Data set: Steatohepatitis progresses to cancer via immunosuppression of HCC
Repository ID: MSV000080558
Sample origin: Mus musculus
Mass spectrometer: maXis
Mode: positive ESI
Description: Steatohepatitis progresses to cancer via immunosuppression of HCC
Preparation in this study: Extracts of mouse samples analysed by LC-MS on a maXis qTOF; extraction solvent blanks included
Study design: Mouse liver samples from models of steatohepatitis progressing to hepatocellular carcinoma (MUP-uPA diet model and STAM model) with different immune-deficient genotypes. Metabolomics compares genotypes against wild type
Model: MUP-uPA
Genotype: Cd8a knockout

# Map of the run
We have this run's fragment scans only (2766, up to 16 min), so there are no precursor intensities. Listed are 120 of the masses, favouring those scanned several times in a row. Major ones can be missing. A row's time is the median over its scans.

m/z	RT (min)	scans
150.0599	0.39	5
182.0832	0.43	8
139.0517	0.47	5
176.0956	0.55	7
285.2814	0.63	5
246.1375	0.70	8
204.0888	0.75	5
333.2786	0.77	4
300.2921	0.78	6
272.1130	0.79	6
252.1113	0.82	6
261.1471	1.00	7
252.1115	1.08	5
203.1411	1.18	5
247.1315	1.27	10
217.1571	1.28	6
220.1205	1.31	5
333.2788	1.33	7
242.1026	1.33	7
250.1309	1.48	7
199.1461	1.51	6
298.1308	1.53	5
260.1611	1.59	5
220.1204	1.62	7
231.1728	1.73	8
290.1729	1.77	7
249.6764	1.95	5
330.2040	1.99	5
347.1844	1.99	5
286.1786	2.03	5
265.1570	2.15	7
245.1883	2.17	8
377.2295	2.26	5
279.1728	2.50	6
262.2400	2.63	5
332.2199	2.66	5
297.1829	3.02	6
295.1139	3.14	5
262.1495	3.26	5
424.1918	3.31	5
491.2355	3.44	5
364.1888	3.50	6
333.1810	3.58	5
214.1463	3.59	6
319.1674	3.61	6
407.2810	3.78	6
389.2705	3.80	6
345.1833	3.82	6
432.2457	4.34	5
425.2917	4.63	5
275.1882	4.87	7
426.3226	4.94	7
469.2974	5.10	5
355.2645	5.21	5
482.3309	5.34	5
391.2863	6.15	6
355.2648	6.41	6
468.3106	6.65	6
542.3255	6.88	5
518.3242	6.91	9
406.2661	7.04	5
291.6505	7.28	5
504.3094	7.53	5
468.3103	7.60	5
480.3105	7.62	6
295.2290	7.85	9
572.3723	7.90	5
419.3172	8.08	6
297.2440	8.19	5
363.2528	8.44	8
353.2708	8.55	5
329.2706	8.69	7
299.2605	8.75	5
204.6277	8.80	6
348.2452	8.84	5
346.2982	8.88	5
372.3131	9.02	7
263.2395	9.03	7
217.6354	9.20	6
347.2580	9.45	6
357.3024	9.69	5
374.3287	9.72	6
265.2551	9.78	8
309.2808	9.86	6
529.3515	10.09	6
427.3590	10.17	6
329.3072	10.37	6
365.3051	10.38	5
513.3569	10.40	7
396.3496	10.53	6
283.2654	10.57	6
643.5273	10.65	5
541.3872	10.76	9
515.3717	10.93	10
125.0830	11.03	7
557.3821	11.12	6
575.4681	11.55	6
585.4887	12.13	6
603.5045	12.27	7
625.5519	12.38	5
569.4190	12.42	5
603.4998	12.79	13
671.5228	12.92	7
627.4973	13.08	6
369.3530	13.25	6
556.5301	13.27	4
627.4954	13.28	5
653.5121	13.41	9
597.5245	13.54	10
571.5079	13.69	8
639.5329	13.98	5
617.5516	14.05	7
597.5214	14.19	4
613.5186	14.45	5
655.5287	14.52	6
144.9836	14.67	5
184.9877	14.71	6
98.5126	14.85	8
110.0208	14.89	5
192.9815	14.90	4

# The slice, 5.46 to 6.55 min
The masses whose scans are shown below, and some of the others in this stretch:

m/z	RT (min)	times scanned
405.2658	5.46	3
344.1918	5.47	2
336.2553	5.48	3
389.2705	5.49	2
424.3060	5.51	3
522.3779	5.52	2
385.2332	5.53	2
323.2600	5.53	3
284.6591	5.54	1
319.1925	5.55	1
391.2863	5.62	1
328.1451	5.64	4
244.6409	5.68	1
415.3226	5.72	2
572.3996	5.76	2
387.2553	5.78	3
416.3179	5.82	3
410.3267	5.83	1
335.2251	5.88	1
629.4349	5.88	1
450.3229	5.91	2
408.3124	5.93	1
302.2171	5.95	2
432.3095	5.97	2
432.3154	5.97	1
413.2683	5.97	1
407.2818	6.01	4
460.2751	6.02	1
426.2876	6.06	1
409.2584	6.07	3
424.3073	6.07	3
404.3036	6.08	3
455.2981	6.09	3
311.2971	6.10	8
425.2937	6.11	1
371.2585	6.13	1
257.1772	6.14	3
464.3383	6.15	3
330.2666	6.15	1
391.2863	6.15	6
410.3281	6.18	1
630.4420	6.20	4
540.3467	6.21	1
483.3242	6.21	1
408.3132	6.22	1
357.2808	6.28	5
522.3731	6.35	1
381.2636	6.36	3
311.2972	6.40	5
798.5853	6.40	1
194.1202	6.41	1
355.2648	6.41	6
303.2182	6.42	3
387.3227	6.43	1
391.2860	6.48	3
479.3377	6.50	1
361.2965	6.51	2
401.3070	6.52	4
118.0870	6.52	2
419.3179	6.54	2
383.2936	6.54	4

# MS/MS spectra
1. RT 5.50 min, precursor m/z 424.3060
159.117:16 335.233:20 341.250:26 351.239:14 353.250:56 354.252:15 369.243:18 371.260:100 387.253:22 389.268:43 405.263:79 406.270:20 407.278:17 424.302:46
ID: C24H42NO5+; most likely C24H38O5 as [M+NH4]+. No structure assigned.
Ranked candidates for C24H38O5 [M+NH4]+: 0.12 3beta,7alpha,12alpha-Trihydroxychol-5-en-24-oic Acid, CC(CCC(=O)O)C1CCC2C3C(O)C=C4CC(O)CCC4(C)C3CC(O)C12C; 0.88 something else
Peak formulas, by exact mass: 407.278: C24H39O5+ (NH3 lost); 389.268: C24H37O4+ (H2O + NH3 lost); 371.260: C24H35O3+ (2 H2O + NH3 lost); 353.250: C24H33O2+; 341.250: C23H33O2+; 159.117: C12H15+

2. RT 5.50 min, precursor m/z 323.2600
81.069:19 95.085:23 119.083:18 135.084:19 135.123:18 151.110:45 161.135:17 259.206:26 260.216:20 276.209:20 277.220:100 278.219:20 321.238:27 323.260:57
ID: Best ion formula, uncertain: C20H35O3+.

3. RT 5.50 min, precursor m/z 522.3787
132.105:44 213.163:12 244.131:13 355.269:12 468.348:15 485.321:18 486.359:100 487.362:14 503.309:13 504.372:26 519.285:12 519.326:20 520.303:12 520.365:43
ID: Best ion formula, uncertain: C30H52NO6+. Class: Steroids and steroid derivatives.
Ranked candidates for C30H51NO6 [M+H]+: 0.04 COC(=O)C(NC(=O)CCC(C)C1CCC2C3C(O)CC4CC(O)CCC4(C)C3CC(O)C12C)C(C)C; 0.03 CC(CCC(=O)NCCCCCC(=O)O)C1CCC2C3C(O)CC4CC(O)CCC4(C)C3CC(O)C12C; 0.03 CC(C)CC(NC(=O)CCC(C)C1CCC2C3C(O)C(O)C4CC(O)CCC4(C)C3CCC12C)C(=O)O (in silico); 0.90 something else
Peak formulas, by exact mass: 504.372: C30H50NO5+ (H2O lost); 486.359: C30H48NO4+ (2 H2O lost); 468.348: C30H46NO3+ (3 H2O lost); 213.163: C16H21+; 132.105: C6H14NO2+

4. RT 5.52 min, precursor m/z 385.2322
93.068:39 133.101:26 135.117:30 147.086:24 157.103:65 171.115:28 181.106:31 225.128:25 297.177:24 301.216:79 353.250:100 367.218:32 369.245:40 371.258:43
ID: Formula candidates: C19H33N2O6+ 0.22.

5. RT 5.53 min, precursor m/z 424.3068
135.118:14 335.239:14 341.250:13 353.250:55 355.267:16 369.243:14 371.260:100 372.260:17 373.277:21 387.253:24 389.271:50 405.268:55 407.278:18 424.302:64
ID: Formula candidates: C24H42NO5+ 0.79. The first would be C24H38O5 as [M+NH4]+. Assuming C24H42NO5+: fragments: 407.278 C24H39O5+, 389.271 C24H37O4+, 372.260 C23H34NO3+, 371.260 C24H35O3+, 353.250 C24H33O2+, 341.250 C23H33O2+, 335.239 C24H31O+, 135.118 C10H15+. Precursor loses H2O + NH3 to 389.271.

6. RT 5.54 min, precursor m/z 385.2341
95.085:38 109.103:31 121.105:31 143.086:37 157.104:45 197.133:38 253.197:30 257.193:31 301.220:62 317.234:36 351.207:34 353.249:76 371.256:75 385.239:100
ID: Best ion formula, uncertain: C24H33O4+. A better scan would help confirm this.
Ranked candidates for C24H32O4 [M+H]+: 0.14 Resibufogenin, CC12CCC(O)CC1CCC1C2CCC2(C)C(c3ccc(=O)oc3)CC3OC312; 0.03 CC12CCC(=O)CC1(O)C1CC1C1C2CCC2(C)C1C1CC1C21CCC(=O)O1; 0.83 something else
Peak formulas, by exact mass: 385.239: C24H33O4+ (precursor); 301.220: C20H29O2+ (C4H4O2 lost); 257.193: C18H25O+; 253.197: C19H25+; 197.133: C15H17+; 157.104: C12H13+; 143.086: C11H11+; 109.103: C8H13+; 95.085: C7H11+

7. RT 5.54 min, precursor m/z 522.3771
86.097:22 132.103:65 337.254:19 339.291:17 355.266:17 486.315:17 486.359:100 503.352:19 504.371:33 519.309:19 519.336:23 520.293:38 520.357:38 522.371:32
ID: Best ion formula, uncertain: C30H52NO6+.

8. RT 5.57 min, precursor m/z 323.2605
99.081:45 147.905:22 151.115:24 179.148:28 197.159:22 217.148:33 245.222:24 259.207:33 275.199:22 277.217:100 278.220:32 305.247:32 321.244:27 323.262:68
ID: Best ion formula, uncertain: C20H35O3+. Much of the strong signal is not assigned to this ion.

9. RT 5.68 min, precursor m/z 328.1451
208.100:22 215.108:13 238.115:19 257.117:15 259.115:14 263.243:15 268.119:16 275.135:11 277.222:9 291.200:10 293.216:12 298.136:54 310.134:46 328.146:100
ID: Precursor loses H2O to 310.134, CH2O to 298.136.

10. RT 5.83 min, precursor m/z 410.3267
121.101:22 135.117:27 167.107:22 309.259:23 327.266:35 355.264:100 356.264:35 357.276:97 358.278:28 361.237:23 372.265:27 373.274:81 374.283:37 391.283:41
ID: Best ion formula, uncertain: C24H44NO4+.

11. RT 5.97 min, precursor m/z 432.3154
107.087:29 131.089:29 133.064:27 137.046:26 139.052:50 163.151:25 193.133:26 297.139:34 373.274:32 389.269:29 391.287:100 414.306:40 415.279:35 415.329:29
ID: Best ion formula, uncertain: C26H42NO4+.
Peak formulas, by exact mass: 414.306: C26H40NO3+ (H2O lost); 391.287: C24H39O4+ (C2H3N lost); 389.269: C24H37O4+ (C2H5N lost); 373.274: C24H37O3+ (C2H5NO lost); 133.064: C9H9O+; 107.087: C8H11+

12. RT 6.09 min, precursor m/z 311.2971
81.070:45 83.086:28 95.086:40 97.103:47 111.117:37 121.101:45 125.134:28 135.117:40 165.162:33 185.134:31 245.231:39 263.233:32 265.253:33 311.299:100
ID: A weak lead: FA 18:1 ethyl ester, C20H38O2, [M+H]+.
Peak formulas, by exact mass: 311.299: C20H39O2+ (precursor); 265.253: C18H33O+ (C2H6O lost); 245.231: C18H29+; 135.117: C10H15+; 125.134: C9H17+; 121.101: C9H13+; 111.117: C8H15+; 97.103: C7H13+; 95.086: C7H11+; 83.086: C6H11+; 81.070: C6H9+

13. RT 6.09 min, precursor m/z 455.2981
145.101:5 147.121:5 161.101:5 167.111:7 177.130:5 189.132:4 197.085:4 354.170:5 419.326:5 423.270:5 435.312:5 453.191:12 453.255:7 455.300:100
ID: Precursor loses CH4O to 423.270, HCl to 419.326.

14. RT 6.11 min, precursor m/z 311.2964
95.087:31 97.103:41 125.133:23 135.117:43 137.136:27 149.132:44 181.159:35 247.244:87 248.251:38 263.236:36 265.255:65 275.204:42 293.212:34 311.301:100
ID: Precursor loses C2H6O to 265.255. Small ions: 125.133 C9H17+, 97.103 C7H13+, 95.087 C7H11+.

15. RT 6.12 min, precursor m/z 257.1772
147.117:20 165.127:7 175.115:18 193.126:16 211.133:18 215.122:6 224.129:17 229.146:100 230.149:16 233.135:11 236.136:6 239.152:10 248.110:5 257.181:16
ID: Best ion formula, uncertain: C14H25O4+. A better scan would help confirm this.
Ranked candidates for C14H24O4 [M+H]+: 0.15 ethyl 5-heptyl-2-oxooxolane-3-carboxylate, CCCCCCCC1CC(C(=O)OCC)C(=O)O1; 0.06 dimethyl (E)-dodec-2-enedioate, COC(=O)C=CCCCCCCCCC(=O)OC; 0.05 CCOC(=O)C1C(C)(CC(C)C)OC(=O)C1(C)C; 0.74 something else
Peak formulas, by exact mass: 229.146: C12H21O4+ (C2H4 lost); 211.133: C12H19O3+ (C2H6O lost); 175.115: C12H15O+; 147.117: C11H15+

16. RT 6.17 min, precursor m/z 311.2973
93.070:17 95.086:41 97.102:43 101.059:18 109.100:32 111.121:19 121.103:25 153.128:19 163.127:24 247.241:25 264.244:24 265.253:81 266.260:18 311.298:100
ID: C20H39O2+; most likely C20H38O2 as [M+H]+. No structure assigned.

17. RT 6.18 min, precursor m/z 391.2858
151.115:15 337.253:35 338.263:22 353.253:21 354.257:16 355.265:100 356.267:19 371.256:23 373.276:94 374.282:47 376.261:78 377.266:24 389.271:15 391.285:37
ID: [M+H]+ of C24H38O4; probably 3a,7k-chenodeoxy-cholic-acid, CC(CCC(=O)O)C1CCC2C3C(=O)CC4CC(O)CCC4(C)C3CCC12C or a near isomer. Class: Steroids and steroid derivatives.
Ranked candidates for C24H38O4 [M+H]+: 0.40 3a,7k-chenodeoxy-cholic-acid, CC(CCC(=O)O)C1CCC2C3C(=O)CC4CC(O)CCC4(C)C3CCC12C; 0.09 7-Ketoisodeoxycholic acid, CC(CCC(=O)O)C1CCC2C3C(=O)CC4CCCCC4(C)C3CC(O)C12C; 0.07 3beta-Hydroxy-11-oxo-5beta-cholan-24-oic Acid, CC(CCC(=O)O)C1CCC2C3CCC4CC(O)CCC4(C)C3C(=O)CC12C; 0.06 CC(CCC(=O)O)C1CCC2C3CC(=O)C4CC(O)CCC4(C)C3CCC12C; 0.04 CC(CCC(=O)O)C1CCC2C3CCC4CCCCC4(C)C3C(=O)C(O)C12C; 0.34 something else
Peak formulas, by exact mass: 391.285: C24H39O4+ (precursor); 373.276: C24H37O3+ (H2O lost); 355.265: C24H35O2+ (2 H2O lost); 337.253: C24H33O+ (3 H2O lost)

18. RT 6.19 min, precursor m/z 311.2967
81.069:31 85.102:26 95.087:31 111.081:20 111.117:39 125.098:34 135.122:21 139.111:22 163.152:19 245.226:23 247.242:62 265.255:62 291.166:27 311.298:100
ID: Likely the lipid FA 18:1 ethyl ester (C20H38O2, [M+H]+).
Peak formulas, by exact mass: 311.298: C20H39O2+ (precursor); 265.255: C18H33O+ (C2H6O lost); 247.242: C18H31+; 245.226: C18H29+; 139.111: C9H15O+; 125.098: C8H13O+; 111.117: C8H15+; 111.081: C7H11O+; 95.087: C7H11+; 85.102: C6H13+; 81.069: C6H9+

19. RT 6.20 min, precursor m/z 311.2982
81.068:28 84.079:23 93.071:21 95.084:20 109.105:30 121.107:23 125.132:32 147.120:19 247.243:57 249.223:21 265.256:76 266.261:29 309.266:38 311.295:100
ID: Precursor loses C2H6O to 265.256. Small ions: 93.071 C7H9+.

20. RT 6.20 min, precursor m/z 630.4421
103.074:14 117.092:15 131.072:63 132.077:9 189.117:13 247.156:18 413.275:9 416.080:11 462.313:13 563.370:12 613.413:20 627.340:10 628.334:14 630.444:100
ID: Precursor loses NH3 to 613.413.

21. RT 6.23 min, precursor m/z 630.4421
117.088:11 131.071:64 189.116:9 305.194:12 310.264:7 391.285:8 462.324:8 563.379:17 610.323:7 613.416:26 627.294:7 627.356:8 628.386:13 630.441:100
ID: Formula candidates: C37H60NO7+ 0.22. Precursor loses NH3 to 613.416.

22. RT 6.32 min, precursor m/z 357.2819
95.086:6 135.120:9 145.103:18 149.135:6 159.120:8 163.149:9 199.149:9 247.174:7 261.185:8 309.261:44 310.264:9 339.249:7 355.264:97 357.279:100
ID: The ion is C24H37O2+. A better scan would help confirm this.

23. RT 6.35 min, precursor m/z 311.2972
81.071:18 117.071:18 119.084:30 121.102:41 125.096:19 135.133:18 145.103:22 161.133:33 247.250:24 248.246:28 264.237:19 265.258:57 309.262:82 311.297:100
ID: Best ion formula, uncertain: C20H39O2+. A better scan would help confirm this. Much of the strong signal is not assigned to this ion.

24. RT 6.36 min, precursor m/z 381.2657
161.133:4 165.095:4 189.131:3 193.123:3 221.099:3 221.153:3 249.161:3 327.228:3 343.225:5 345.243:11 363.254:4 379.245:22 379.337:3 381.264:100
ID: Best ion formula, uncertain: C22H37O5+.

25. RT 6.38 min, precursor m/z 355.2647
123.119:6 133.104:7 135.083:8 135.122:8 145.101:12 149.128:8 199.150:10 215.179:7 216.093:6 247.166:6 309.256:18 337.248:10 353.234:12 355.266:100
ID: Best ion formula, uncertain: C24H35O2+.

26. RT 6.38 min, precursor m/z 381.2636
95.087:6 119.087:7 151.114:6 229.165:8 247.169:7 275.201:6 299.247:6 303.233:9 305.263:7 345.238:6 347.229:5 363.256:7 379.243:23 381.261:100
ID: Precursor loses H2O to 363.256. Small ions: 95.087 C7H11+.

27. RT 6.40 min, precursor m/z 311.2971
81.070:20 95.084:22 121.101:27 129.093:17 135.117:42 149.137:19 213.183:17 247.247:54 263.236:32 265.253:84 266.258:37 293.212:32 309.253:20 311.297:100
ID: Likely the lipid FA 18:1 ethyl ester (C20H38O2, [M+H]+).

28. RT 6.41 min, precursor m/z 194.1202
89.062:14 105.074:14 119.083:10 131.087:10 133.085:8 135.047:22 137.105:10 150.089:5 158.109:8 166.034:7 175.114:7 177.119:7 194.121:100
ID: The ion is C11H16NO2+. A better scan would help confirm this.

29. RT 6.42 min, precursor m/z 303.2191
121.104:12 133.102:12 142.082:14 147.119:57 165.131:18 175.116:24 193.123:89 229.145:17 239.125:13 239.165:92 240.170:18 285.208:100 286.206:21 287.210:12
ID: Best ion formula, uncertain: C16H31O5+.
Ranked candidates for C16H30O5 [M+H]+: 0.08 CCCCC1(C)CC(C(=O)OC)C(CCCC)(OC)OO1; 0.04 diethyl 3-ethyl-2-(2-hydroxyethyl)octanedioate, CCOC(=O)CCCCC(CC)C(CCO)C(=O)OCC; 0.88 something else
Peak formulas, by exact mass: 285.208: C16H29O4+ (H2O lost); 239.165: C14H23O3+; 229.145: C12H21O4+ (C4H10O lost); 147.119: C11H15+; 133.102: C10H13+

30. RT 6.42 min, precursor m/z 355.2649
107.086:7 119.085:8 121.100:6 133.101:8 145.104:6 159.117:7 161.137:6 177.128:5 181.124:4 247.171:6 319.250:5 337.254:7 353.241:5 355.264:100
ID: Best ion formula, uncertain: C24H35O2+.
Peak formulas, by exact mass: 355.264: C24H35O2+ (precursor); 337.254: C24H33O+ (H2O lost); 247.171: C16H23O2+; 181.124: C11H17O2+; 177.128: C12H17O+; 159.117: C12H15+; 145.104: C11H13+; 133.101: C10H13+; 121.100: C9H13+; 119.085: C9H11+; 107.086: C8H11+

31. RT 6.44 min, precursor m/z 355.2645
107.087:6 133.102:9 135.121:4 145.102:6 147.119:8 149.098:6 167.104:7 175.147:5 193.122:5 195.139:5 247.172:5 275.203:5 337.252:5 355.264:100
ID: Best ion formula, uncertain: C24H35O2+.
Peak formulas, by exact mass: 355.264: C24H35O2+ (precursor); 337.252: C24H33O+ (H2O lost); 275.203: C18H27O2+ (C6H8 lost); 247.172: C16H23O2+; 195.139: C12H19O2+; 193.122: C12H17O2+; 149.098: C10H13O+; 147.119: C11H15+; 145.102: C11H13+; 133.102: C10H13+; 107.087: C8H11+

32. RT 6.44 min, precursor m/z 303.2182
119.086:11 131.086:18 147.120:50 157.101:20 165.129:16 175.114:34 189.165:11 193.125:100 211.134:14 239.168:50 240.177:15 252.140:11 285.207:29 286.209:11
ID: Best ion formula, uncertain: C16H31O5+. Much of the strong signal is not assigned to this ion.

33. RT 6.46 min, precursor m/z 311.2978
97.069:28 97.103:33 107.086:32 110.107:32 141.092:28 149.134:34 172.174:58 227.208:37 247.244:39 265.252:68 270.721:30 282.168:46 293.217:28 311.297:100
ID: Best ion formula, uncertain: C20H39O2+. A better scan would help confirm this. Much of the strong signal is not assigned to this ion.

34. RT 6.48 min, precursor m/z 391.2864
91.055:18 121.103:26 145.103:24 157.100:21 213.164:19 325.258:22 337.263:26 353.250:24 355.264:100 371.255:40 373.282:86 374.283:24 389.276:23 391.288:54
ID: The ion is C24H39O4+.

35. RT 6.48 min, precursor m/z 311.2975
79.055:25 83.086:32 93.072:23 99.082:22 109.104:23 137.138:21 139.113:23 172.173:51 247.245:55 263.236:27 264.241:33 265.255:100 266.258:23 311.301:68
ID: Precursor loses C2H6O to 265.255. Small ions: 93.072 C7H9+, 83.086 C6H11+.

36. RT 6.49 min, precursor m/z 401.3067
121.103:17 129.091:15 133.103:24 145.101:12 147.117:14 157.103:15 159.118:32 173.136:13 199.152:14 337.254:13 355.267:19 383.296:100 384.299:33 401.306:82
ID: Tentatively CCOC(=O)CCC(C)C1CCC2C3C(O)C(O)C4CC(O)CCC4(C)C3CCC12C or a related isomer (C26H44O5, [M+H-2H2O]+). Class: Steroids and steroid derivatives.
Ranked candidates for C26H44O5 [M+H-2H2O]+: 0.40 CCOC(=O)CCC(C)C1CCC2C3C(O)C(O)C4CC(O)CCC4(C)C3CCC12C; 0.60 something else
Peak formulas, by exact mass: 401.306: C26H41O3+ (precursor); 383.296: C26H39O2+ (H2O lost); 355.267: C24H35O2+ (C2H6O lost); 337.254: C24H33O+; 199.152: C15H19+; 173.136: C13H17+; 159.118: C12H15+; 157.103: C12H13+; 147.117: C11H15+; 145.101: C11H13+; 133.103: C10H13+; 129.091: C7H13O2+; 121.103: C9H13+

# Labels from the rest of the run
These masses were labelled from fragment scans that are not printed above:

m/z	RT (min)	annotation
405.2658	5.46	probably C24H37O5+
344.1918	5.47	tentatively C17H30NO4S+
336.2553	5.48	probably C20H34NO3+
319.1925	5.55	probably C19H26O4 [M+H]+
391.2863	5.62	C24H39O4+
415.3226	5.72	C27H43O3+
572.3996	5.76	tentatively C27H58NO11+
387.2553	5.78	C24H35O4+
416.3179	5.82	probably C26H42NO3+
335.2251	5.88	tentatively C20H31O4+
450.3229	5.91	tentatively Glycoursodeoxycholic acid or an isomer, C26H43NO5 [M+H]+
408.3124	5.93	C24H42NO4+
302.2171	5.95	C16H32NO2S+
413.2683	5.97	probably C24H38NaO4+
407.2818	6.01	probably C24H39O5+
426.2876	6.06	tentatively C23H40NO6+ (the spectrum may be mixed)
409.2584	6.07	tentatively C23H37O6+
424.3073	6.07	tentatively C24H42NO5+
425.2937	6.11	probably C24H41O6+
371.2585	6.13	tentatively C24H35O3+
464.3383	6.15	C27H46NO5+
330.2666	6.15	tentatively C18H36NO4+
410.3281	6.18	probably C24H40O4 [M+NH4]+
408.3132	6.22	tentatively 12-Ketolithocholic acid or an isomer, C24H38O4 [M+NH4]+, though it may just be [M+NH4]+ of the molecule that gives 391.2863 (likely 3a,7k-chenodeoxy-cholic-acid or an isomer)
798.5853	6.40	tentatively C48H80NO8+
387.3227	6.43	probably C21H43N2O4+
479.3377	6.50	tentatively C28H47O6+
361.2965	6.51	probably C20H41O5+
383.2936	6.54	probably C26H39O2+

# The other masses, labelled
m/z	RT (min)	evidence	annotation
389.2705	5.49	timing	probably [M+H-H2O]+ of the molecule that gives 424.3060 (C24H38O5)
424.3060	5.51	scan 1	probably C24H38O5 [M+NH4]+
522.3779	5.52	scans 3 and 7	tentatively C30H52NO6+
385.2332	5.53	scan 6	tentatively C24H33O4+
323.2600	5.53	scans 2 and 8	tentatively C20H35O3+
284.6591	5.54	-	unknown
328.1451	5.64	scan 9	unknown
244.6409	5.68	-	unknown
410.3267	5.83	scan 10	tentatively C24H44NO4+
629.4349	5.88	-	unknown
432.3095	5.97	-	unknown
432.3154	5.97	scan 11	tentatively C26H42NO4+
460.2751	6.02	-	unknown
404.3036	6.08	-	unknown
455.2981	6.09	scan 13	unknown
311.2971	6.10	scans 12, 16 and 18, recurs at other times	likely FA 18:1 ethyl ester, C20H38O2 [M+H]+ (perhaps background, or a peak's tail)
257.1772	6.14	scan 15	tentatively C14H25O4+
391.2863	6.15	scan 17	likely 3a,7k-chenodeoxy-cholic-acid or an isomer, C24H38O4 [M+H]+
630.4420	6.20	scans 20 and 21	unknown
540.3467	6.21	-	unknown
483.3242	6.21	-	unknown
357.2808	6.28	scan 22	probably C24H37O2+
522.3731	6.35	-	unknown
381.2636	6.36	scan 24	tentatively C22H37O5+
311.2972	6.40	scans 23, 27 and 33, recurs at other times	likely FA 18:1 ethyl ester, C20H38O2 [M+H]+ (perhaps background, or a peak's tail)
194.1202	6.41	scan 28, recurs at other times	probably C11H16NO2+ (perhaps background, or a peak's tail)
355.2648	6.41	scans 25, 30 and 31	tentatively C24H35O2+
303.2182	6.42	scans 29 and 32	tentatively C16H31O5+
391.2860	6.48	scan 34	probably C24H39O4+
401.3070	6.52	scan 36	tentatively CCOC(=O)CCC(C)C1CCC2C3C(O)C(O)C4CC(O)CCC4(C)C3CCC12C or an isomer, C26H44O5 [M+H-2H2O]+
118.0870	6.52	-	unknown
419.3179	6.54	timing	probably [M+H-H2O]+ of the molecule that gives 401.3070 (C26H44O5)

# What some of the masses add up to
- At 5.51 min, 2 masses probably come from one molecule, C24H38O5: 424.3060 [M+NH4]+ and 389.2705 [M+H-H2O]+.
- At 6.52 min, 2 masses probably come from one molecule, tentatively CCOC(=O)CCC(C)C1CCC2C3C(O)C(O)C4CC(O)CCC4(C)C3CCC12C or an isomer (C26H44O5): 401.3070 [M+H-2H2O]+ and 419.3179 [M+H-H2O]+.